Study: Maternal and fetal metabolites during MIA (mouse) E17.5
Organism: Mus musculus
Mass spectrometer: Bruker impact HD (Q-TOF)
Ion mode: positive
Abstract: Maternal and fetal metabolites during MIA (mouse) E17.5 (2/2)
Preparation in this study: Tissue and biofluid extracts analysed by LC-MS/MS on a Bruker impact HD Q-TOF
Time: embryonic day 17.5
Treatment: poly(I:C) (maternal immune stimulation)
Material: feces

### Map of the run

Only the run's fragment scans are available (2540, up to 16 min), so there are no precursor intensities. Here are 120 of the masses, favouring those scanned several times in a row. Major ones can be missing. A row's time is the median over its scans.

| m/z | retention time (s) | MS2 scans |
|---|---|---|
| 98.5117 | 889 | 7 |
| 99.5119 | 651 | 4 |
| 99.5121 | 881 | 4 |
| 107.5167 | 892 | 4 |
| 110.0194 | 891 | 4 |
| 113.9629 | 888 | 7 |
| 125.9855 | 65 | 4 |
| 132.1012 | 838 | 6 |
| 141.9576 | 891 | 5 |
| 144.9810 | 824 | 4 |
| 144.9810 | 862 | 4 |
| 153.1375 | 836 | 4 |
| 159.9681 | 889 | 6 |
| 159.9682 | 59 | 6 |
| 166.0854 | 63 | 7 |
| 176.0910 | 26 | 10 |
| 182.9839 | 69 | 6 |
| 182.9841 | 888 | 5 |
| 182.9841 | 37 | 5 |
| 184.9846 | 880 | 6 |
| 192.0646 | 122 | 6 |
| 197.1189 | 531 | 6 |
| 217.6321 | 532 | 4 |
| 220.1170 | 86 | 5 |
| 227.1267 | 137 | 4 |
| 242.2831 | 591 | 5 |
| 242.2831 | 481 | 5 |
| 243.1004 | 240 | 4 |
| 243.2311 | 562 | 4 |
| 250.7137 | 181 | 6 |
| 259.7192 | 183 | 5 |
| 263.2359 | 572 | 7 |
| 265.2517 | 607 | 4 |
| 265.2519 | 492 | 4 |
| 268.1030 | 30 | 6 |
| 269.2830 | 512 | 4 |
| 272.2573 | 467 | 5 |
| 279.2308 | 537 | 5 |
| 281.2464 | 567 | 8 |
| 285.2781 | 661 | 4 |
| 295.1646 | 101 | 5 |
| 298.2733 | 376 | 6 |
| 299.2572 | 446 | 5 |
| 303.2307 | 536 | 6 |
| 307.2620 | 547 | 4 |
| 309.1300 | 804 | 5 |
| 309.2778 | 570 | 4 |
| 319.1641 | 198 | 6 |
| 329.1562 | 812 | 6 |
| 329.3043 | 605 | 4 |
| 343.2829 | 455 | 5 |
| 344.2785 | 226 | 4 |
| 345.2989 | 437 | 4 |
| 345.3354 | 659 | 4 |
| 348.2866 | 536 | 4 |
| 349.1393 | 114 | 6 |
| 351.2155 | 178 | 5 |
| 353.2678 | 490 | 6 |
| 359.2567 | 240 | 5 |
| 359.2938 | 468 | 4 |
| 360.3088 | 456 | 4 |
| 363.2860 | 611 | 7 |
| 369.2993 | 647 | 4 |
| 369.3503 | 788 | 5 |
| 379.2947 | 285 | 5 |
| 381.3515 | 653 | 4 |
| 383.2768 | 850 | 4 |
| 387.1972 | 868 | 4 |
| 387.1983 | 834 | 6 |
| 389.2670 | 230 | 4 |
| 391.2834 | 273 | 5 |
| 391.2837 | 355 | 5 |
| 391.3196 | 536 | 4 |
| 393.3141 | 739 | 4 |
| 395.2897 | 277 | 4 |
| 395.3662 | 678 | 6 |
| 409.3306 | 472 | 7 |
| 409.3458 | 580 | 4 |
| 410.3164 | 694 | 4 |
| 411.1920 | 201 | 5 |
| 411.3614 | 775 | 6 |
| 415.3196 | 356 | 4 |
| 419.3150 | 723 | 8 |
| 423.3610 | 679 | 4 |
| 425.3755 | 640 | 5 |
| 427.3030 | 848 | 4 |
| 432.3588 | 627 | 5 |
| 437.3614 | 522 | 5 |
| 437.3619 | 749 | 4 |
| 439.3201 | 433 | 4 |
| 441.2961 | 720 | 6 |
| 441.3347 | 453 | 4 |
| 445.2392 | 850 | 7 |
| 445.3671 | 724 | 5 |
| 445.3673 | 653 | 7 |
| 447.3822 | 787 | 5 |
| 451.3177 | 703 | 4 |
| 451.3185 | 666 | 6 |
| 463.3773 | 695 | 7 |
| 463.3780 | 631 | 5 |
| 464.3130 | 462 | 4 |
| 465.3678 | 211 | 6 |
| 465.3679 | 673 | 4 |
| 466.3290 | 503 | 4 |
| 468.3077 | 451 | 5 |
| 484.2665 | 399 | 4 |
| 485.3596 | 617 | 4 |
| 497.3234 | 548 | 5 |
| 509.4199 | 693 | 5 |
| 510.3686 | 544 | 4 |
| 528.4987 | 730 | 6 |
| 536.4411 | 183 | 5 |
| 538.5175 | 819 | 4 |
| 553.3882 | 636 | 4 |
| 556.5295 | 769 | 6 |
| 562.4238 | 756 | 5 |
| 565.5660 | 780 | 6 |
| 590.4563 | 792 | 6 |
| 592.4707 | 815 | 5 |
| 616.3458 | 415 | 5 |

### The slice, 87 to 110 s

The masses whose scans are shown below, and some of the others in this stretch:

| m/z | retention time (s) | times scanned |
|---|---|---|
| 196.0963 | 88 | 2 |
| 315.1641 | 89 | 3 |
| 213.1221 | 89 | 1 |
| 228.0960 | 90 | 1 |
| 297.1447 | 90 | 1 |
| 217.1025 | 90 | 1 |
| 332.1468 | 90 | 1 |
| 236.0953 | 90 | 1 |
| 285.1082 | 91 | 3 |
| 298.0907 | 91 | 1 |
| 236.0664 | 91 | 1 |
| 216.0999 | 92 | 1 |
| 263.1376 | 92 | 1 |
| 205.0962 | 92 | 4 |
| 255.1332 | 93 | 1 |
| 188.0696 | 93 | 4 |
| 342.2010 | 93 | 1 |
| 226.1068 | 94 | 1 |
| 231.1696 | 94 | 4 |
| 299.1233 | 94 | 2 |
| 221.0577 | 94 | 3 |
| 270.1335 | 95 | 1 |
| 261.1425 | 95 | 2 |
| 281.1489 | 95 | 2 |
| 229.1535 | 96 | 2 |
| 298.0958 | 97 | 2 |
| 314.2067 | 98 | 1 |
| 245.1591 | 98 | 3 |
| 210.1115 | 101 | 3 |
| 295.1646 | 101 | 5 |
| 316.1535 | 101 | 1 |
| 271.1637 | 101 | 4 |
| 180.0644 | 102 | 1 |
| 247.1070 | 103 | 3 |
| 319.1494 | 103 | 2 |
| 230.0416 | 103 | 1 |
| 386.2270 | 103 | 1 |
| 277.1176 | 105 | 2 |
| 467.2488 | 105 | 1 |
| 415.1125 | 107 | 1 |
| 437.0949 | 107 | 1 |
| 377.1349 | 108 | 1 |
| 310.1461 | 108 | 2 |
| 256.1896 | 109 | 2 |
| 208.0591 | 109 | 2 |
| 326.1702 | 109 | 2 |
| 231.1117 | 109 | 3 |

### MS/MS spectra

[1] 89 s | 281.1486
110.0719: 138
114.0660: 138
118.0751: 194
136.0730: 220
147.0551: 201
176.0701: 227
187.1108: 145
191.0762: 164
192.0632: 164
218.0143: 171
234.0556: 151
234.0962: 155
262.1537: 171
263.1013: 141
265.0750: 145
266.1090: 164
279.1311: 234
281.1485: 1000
Ion formula C14H21N2O4+; adduct and structure open. A better scan would help confirm this.

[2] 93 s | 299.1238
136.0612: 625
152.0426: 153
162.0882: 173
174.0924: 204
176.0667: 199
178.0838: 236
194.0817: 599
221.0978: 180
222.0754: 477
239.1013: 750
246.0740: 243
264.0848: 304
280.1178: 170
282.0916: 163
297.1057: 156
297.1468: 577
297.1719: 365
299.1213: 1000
Losses from the precursor: H2O + NH3 to 264.0848, C2H4O2 to 239.1013.

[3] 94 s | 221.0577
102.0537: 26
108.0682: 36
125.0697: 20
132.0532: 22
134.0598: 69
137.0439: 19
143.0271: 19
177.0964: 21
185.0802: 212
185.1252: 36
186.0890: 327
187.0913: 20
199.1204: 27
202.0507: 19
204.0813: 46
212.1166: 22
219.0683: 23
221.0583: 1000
Tentative composition C10H10ClN4+.
Assigned peaks: 221.0583 precursor | 186.0890 C10H10N4+• | 185.0802 C10H9N4+ (loss of HCl) | 108.0682 C6H8N2+•

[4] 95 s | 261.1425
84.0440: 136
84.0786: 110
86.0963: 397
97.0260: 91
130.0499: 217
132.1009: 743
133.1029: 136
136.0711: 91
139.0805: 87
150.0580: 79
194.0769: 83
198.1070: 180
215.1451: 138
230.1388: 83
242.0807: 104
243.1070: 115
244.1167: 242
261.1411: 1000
Tentatively gamma-Glutamylleucine, CC(C)CC(NC(=O)CCC(N)C(=O)O)C(=O)O or a related isomer (C11H20N2O5, [M+H]+). Class: Carboxylic acids and derivatives.
Assigned peaks: 261.1411 precursor | 244.1167 C11H18NO5+ (loss of NH3) | 132.1009 C6H14NO2+ (loss of C5H7NO3) | 130.0499 C5H8NO3+ (loss of C6H13NO2) | 86.0963 C5H12N+ (loss of C6H9NO5) | 84.0440 C4H6NO+ (loss of C7H15NO4)
Ranked candidates for C11H20N2O5 [M+H]+: 0.30 gamma-Glutamylleucine, CC(C)CC(NC(=O)CCC(N)C(=O)O)C(=O)O | 0.25 gamma-Glu-Ile, CCC(C)C(NC(=O)CCC(N)C(=O)O)C(=O)O | 0.06 2-[[(4S)-4-amino-4-carboxybutanoyl]amino]hexanoic acid, CCCCC(NC(=O)CCC(N)C(=O)O)C(=O)O | 0.39 not listed

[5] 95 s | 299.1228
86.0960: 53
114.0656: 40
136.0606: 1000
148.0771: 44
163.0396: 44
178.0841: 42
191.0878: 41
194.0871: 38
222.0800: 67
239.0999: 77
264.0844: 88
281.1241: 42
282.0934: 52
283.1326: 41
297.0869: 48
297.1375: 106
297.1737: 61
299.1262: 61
Candidate ion formulas, none certain: C13H19N2O6+, score 0.65. The first would be C13H18N2O6 as [M+H]+. Under C13H19N2O6+: fragments: 264.0844 C13H14NO5+, 239.0999 C11H15N2O4+, 178.0841 C10H12NO2+, 136.0606 C4H10NO4+, 86.0960 C5H12N+.

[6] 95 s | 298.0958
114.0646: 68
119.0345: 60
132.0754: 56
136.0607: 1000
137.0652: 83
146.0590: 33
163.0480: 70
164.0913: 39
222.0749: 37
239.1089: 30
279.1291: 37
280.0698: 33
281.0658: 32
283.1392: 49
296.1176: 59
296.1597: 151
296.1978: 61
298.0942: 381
Likely formula C11H15N5O3S ([M+H]+, ion C11H16N5O3S+).
Assigned peaks: 298.0942 precursor | 136.0607 C5H6N5+ (loss of C6H10O3S) | 132.0754 C4H10N3O2+ (loss of C7H6N2OS) | 119.0345 C5H3N4+ (loss of C6H13NO3S) | 114.0646 C4H8N3O+ (loss of C7H8N2O2S)

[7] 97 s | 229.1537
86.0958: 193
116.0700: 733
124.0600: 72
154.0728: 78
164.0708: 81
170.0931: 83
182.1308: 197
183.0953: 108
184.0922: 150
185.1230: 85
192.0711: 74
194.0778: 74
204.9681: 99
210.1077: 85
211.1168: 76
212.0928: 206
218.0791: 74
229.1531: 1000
Tentative composition C11H21N2O3+.

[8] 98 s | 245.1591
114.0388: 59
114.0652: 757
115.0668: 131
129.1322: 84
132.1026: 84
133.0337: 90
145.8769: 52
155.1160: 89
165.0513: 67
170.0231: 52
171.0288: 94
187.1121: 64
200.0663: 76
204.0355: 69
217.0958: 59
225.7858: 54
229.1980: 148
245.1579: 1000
Tentative composition C10H21N4O3+. A better scan would help confirm this.
Assigned peaks: 245.1579 precursor | 155.1160 C8H15N2O+ (loss of C2H6N2O2) | 114.0652 C4H8N3O+ (loss of C6H13NO2)

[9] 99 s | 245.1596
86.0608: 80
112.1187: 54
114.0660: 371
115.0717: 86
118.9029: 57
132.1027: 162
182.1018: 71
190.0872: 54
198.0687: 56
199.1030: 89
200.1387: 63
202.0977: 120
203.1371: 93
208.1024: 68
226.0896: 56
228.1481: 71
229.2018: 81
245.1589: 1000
Losses from the precursor: CH3NO to 200.1387.

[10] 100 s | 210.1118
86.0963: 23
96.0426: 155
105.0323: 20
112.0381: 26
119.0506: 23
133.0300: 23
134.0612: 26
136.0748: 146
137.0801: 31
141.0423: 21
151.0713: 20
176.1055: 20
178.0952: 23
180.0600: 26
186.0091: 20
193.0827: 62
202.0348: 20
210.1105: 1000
Likely formula C11H15NO3 ([M+H]+, ion C11H16NO3+).

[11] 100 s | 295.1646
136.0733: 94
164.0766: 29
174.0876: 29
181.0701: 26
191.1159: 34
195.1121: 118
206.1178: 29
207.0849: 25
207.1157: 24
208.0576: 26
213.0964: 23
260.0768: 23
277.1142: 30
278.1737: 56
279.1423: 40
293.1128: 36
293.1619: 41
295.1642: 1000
Ion formula C15H23N2O4+; adduct and structure open. A better scan would help confirm this.

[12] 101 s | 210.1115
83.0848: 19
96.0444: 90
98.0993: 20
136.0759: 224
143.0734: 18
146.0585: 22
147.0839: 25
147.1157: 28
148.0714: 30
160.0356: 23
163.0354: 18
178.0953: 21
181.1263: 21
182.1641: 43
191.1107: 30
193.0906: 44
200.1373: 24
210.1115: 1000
Likely formula C11H15NO3 ([M+H]+, ion C11H16NO3+).
Assigned peaks: 210.1115 precursor | 146.0585 C9H8NO+ | 136.0759 C8H10NO+ (loss of C3H6O2) | 96.0444 C5H6NO+ (loss of C6H10O2) | 83.0848 C6H11+ (loss of C5H5NO3)

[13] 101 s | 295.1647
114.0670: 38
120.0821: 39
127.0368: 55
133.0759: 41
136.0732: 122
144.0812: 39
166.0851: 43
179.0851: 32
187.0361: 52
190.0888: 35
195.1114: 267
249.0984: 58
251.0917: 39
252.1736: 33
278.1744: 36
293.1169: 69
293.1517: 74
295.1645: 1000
Tentative composition C15H23N2O4+.

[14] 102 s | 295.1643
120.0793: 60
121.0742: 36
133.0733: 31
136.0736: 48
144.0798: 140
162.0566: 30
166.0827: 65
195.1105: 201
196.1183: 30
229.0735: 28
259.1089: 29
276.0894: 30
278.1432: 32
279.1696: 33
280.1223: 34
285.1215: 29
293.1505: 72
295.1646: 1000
Tentative composition C15H23N2O4+.

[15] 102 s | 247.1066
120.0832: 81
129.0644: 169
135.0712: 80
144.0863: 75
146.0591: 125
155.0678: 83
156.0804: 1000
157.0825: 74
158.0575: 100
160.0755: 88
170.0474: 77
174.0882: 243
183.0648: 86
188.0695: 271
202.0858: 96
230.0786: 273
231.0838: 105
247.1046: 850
Likely formula C13H14N2O3 ([M+H]+, ion C13H15N2O3+).
Assigned peaks: 247.1046 precursor | 230.0786 C13H12NO3+ (loss of NH3) | 202.0858 C12H12NO2+ (loss of CH3NO) | 188.0695 C11H10NO2+ (loss of C2H5NO) | 160.0755 C10H10NO+ (loss of C3H5NO2) | 156.0804 C11H10N+ (loss of C2H5NO3) | 146.0591 C9H8NO+ (loss of C4H7NO2) | 129.0644 C5H9N2O2+ (loss of C8H6O)
Ranked candidates for C13H14N2O3 [M+H]+: 0.42 O=C(O)C1Cc2c([nH]c3ccccc23)C(CO)N1 | 0.04 N-Acetyltryptophan, CC(=O)NC(Cc1c[nH]c2ccccc12)C(=O)O | 0.54 not listed

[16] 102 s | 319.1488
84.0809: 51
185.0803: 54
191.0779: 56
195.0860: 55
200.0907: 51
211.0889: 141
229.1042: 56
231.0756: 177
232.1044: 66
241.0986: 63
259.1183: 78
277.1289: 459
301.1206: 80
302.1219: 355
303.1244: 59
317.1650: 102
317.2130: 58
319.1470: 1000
Tentative composition C14H19N6O3+. A better scan would help confirm this.
Assigned peaks: 319.1470 precursor | 302.1219 C14H16N5O3+ (loss of NH3) | 277.1289 C13H17N4O3+ (loss of CH2N2) | 259.1183 C13H15N4O2+ (loss of CH4N2O) | 232.1044 C10H12N6O+• | 231.0756 C12H11N2O3+ (loss of C2H8N4) | 229.1042 C7H13N6O3+ (loss of C7H6) | 200.0907 C10H10N5+ (loss of C4H9NO3) | 195.0860 C8H11N4O2+ (loss of C6H8N2O) | 191.0779 C8H9N5O+• | 185.0803 C10H9N4+ (loss of C4H10N2O3) | 84.0809 C5H10N+

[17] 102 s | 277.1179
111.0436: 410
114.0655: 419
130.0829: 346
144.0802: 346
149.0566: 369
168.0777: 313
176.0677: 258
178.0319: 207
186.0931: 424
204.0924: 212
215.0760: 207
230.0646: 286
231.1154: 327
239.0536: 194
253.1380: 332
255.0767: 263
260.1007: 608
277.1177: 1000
Tentative composition C14H17N2O4+.

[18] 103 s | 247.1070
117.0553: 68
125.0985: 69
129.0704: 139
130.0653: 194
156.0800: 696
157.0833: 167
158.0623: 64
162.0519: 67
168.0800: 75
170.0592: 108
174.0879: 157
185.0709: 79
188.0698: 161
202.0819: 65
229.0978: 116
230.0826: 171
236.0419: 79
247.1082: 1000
Likely formula C13H14N2O3 ([M+H]+, ion C13H15N2O3+).
Assigned peaks: 247.1082 precursor | 188.0698 C11H10NO2+ (loss of C2H5NO) | 185.0709 C11H9N2O+ (loss of C2H6O2) | 170.0592 C11H8NO+ (loss of C2H7NO2) | 168.0800 C12H10N+ (loss of CH5NO3) | 156.0800 C11H10N+ (loss of C2H5NO3) | 130.0653 C9H8N+ (loss of C4H7NO3)

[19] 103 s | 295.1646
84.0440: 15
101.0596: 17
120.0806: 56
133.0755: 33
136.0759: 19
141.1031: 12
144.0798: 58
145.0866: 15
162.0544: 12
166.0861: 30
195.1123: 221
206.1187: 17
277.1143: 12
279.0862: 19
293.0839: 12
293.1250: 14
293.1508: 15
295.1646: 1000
Likely formula C15H22N2O4 ([M+H]+, ion C15H23N2O4+).
Assigned peaks: 295.1646 precursor | 195.1123 C10H15N2O2+ (loss of C5H8O2) | 166.0861 C9H12NO2+ (loss of C6H11NO2) | 162.0544 C9H8NO2+ (loss of C6H15NO2) | 144.0798 C10H10N+ (loss of C5H13NO4) | 136.0759 C8H10NO+ (loss of C7H13NO3) | 133.0755 C8H9N2+ (loss of C7H14O4) | 120.0806 C8H10N+ (loss of C7H13NO4) | 101.0596 C5H9O2+ (loss of C10H14N2O2) | 84.0440 C4H6NO+

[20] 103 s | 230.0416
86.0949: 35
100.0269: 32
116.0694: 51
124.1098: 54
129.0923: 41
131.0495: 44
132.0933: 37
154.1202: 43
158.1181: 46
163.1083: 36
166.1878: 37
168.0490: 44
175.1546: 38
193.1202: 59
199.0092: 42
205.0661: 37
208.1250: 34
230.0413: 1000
Ion formula C10H9NNaO4+; adduct and structure open. Another ion of the same compound would help confirm this.

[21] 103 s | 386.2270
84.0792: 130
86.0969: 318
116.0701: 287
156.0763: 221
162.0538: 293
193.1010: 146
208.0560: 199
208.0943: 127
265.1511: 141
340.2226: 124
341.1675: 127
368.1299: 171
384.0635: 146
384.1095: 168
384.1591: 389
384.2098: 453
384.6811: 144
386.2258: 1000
Losses from the precursor: C2H7N to 341.1675, CH2O2 to 340.2226. Small ions: 116.0701 C5H10NO2+, 86.0969 C5H12N+, 84.0792 C5H10N+. Commonly read as 86.0969 (leucine or isoleucine immonium), 84.0792 (lysine or pipecolate immonium), though other structures fit.

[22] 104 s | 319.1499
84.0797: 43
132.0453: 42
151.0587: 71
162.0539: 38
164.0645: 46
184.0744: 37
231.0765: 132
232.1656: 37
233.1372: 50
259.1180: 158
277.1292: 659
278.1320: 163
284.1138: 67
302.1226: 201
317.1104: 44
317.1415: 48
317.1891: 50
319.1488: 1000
Tentative composition C14H19N6O3+.
Assigned peaks: 319.1488 precursor | 302.1226 C14H16N5O3+ (loss of NH3) | 284.1138 C14H14N5O2+ (loss of H2O + NH3) | 277.1292 C13H17N4O3+ (loss of CH2N2) | 259.1180 C13H15N4O2+ (loss of CH4N2O) | 233.1372 C12H17N4O+ (loss of C2H2N2O2) | 231.0765 C12H11N2O3+ (loss of C2H8N4) | 162.0539 C9H8NO2+ (loss of C5H11N5O) | 84.0797 C5H10N+

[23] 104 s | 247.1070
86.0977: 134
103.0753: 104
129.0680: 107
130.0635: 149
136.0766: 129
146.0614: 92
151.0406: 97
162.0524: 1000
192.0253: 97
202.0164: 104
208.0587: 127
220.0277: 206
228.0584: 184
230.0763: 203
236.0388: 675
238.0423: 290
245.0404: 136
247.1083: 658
Small ions: 103.0753 C5H11O2+.

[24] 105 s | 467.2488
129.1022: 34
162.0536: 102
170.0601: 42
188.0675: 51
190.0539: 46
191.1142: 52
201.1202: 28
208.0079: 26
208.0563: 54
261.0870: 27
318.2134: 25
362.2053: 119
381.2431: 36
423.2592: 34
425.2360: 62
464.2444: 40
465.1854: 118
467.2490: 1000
Losses from the precursor: C2H2O to 425.2360, CO2 to 423.2592. Small ions: 129.1022 C6H13N2O+.

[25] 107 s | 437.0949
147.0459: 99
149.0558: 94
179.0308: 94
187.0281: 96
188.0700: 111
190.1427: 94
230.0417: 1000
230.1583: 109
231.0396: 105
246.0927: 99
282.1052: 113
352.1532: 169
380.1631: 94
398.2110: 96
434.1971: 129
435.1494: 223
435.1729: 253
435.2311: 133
Likely formula C10H9NO4 ([2M+Na]+, ion C20H18N2NaO8+). Another ion of the same compound would help confirm this.
Assigned peaks: 230.0417 C10H9NNaO4+ | 188.0700 C11H10NO2+ | 179.0308 C7H8NaO4+

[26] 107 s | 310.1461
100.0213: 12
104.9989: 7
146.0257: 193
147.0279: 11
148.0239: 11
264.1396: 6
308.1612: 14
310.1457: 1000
Tentative composition C16H24NO3S+.
Assigned peaks: 310.1457 precursor | 146.0257 C5H8NO2S+ (loss of C11H16O) | 100.0213 C4H6NS+
Ranked candidates for C16H23NO3S [M+H]+: 0.16 CCC(C)(C)c1ccc(OCC2NC(C(=O)O)CS2)cc1 | 0.06 Cc1ccc(C(C)(C)C)c(OCC2NC(C(=O)O)CS2)c1 | 0.78 not listed

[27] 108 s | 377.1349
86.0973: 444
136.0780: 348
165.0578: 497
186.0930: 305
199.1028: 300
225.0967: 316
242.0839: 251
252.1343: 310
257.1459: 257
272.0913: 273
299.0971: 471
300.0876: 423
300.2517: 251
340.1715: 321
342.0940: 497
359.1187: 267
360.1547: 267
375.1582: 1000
Unassigned.

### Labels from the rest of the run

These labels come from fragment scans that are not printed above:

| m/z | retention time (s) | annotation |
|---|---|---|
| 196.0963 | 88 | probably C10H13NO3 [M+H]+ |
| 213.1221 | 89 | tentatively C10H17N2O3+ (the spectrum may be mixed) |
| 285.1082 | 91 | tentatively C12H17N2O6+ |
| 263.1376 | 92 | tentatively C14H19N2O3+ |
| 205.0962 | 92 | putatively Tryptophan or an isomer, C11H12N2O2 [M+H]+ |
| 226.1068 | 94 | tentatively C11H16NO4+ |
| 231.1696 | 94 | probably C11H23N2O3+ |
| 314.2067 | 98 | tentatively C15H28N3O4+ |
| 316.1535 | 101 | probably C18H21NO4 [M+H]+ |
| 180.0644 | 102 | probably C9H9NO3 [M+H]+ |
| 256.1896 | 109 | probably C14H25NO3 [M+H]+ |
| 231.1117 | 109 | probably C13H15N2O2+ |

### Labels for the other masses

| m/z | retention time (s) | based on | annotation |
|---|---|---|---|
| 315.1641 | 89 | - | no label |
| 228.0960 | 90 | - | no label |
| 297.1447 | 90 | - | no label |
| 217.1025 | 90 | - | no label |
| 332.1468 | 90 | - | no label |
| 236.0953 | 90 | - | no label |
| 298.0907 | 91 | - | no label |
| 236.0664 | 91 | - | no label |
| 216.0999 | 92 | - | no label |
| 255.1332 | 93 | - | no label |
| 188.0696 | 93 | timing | probably [M+H-NH3]+ of the molecule that gives 205.0962 (putatively Tryptophan or an isomer) |
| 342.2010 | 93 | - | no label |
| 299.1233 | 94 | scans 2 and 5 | no label |
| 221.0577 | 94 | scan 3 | tentatively C10H10ClN4+ |
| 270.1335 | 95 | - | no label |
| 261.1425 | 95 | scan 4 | tentatively gamma-Glutamylleucine or an isomer, C11H20N2O5 [M+H]+ |
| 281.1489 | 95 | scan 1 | probably C14H21N2O4+ |
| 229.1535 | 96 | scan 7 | tentatively C11H21N2O3+ |
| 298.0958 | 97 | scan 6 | probably C11H15N5O3S [M+H]+ |
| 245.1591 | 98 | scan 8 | tentatively C10H21N4O3+ |
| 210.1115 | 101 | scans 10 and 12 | probably C11H15NO3 [M+H]+ |
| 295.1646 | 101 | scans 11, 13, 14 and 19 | probably C15H22N2O4 [M+H]+ |
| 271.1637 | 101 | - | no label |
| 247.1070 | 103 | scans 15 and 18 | probably C13H14N2O3 [M+H]+ |
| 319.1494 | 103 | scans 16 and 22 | tentatively C14H19N6O3+ |
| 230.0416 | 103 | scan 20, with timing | probably [M+Na]+ of the molecule that gives 437.0949 (C10H9NO4) |
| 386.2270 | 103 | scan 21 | no label |
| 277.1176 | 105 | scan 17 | tentatively C14H17N2O4+ |
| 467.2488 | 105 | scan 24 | no label |
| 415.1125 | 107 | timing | probably [2M+H]+ of the molecule that gives 437.0949 (C10H9NO4) |
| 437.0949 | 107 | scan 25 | probably C10H9NO4 [2M+Na]+ |
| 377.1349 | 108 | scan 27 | no label |
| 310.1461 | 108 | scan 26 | tentatively C16H24NO3S+ |
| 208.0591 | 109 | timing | probably [M+H]+ of the molecule that gives 437.0949 (C10H9NO4) |
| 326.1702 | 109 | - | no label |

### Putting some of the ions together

- At 92 s, 2 masses probably come from one molecule, putatively Tryptophan or an isomer (C11H12N2O2): 205.0962 [M+H]+ and 188.0696 [M+H-NH3]+.
- At 107 s, 4 masses probably come from one molecule, C10H9NO4: 437.0949 [2M+Na]+, 208.0591 [M+H]+, 230.0416 [M+Na]+ and 415.1125 [2M+H]+.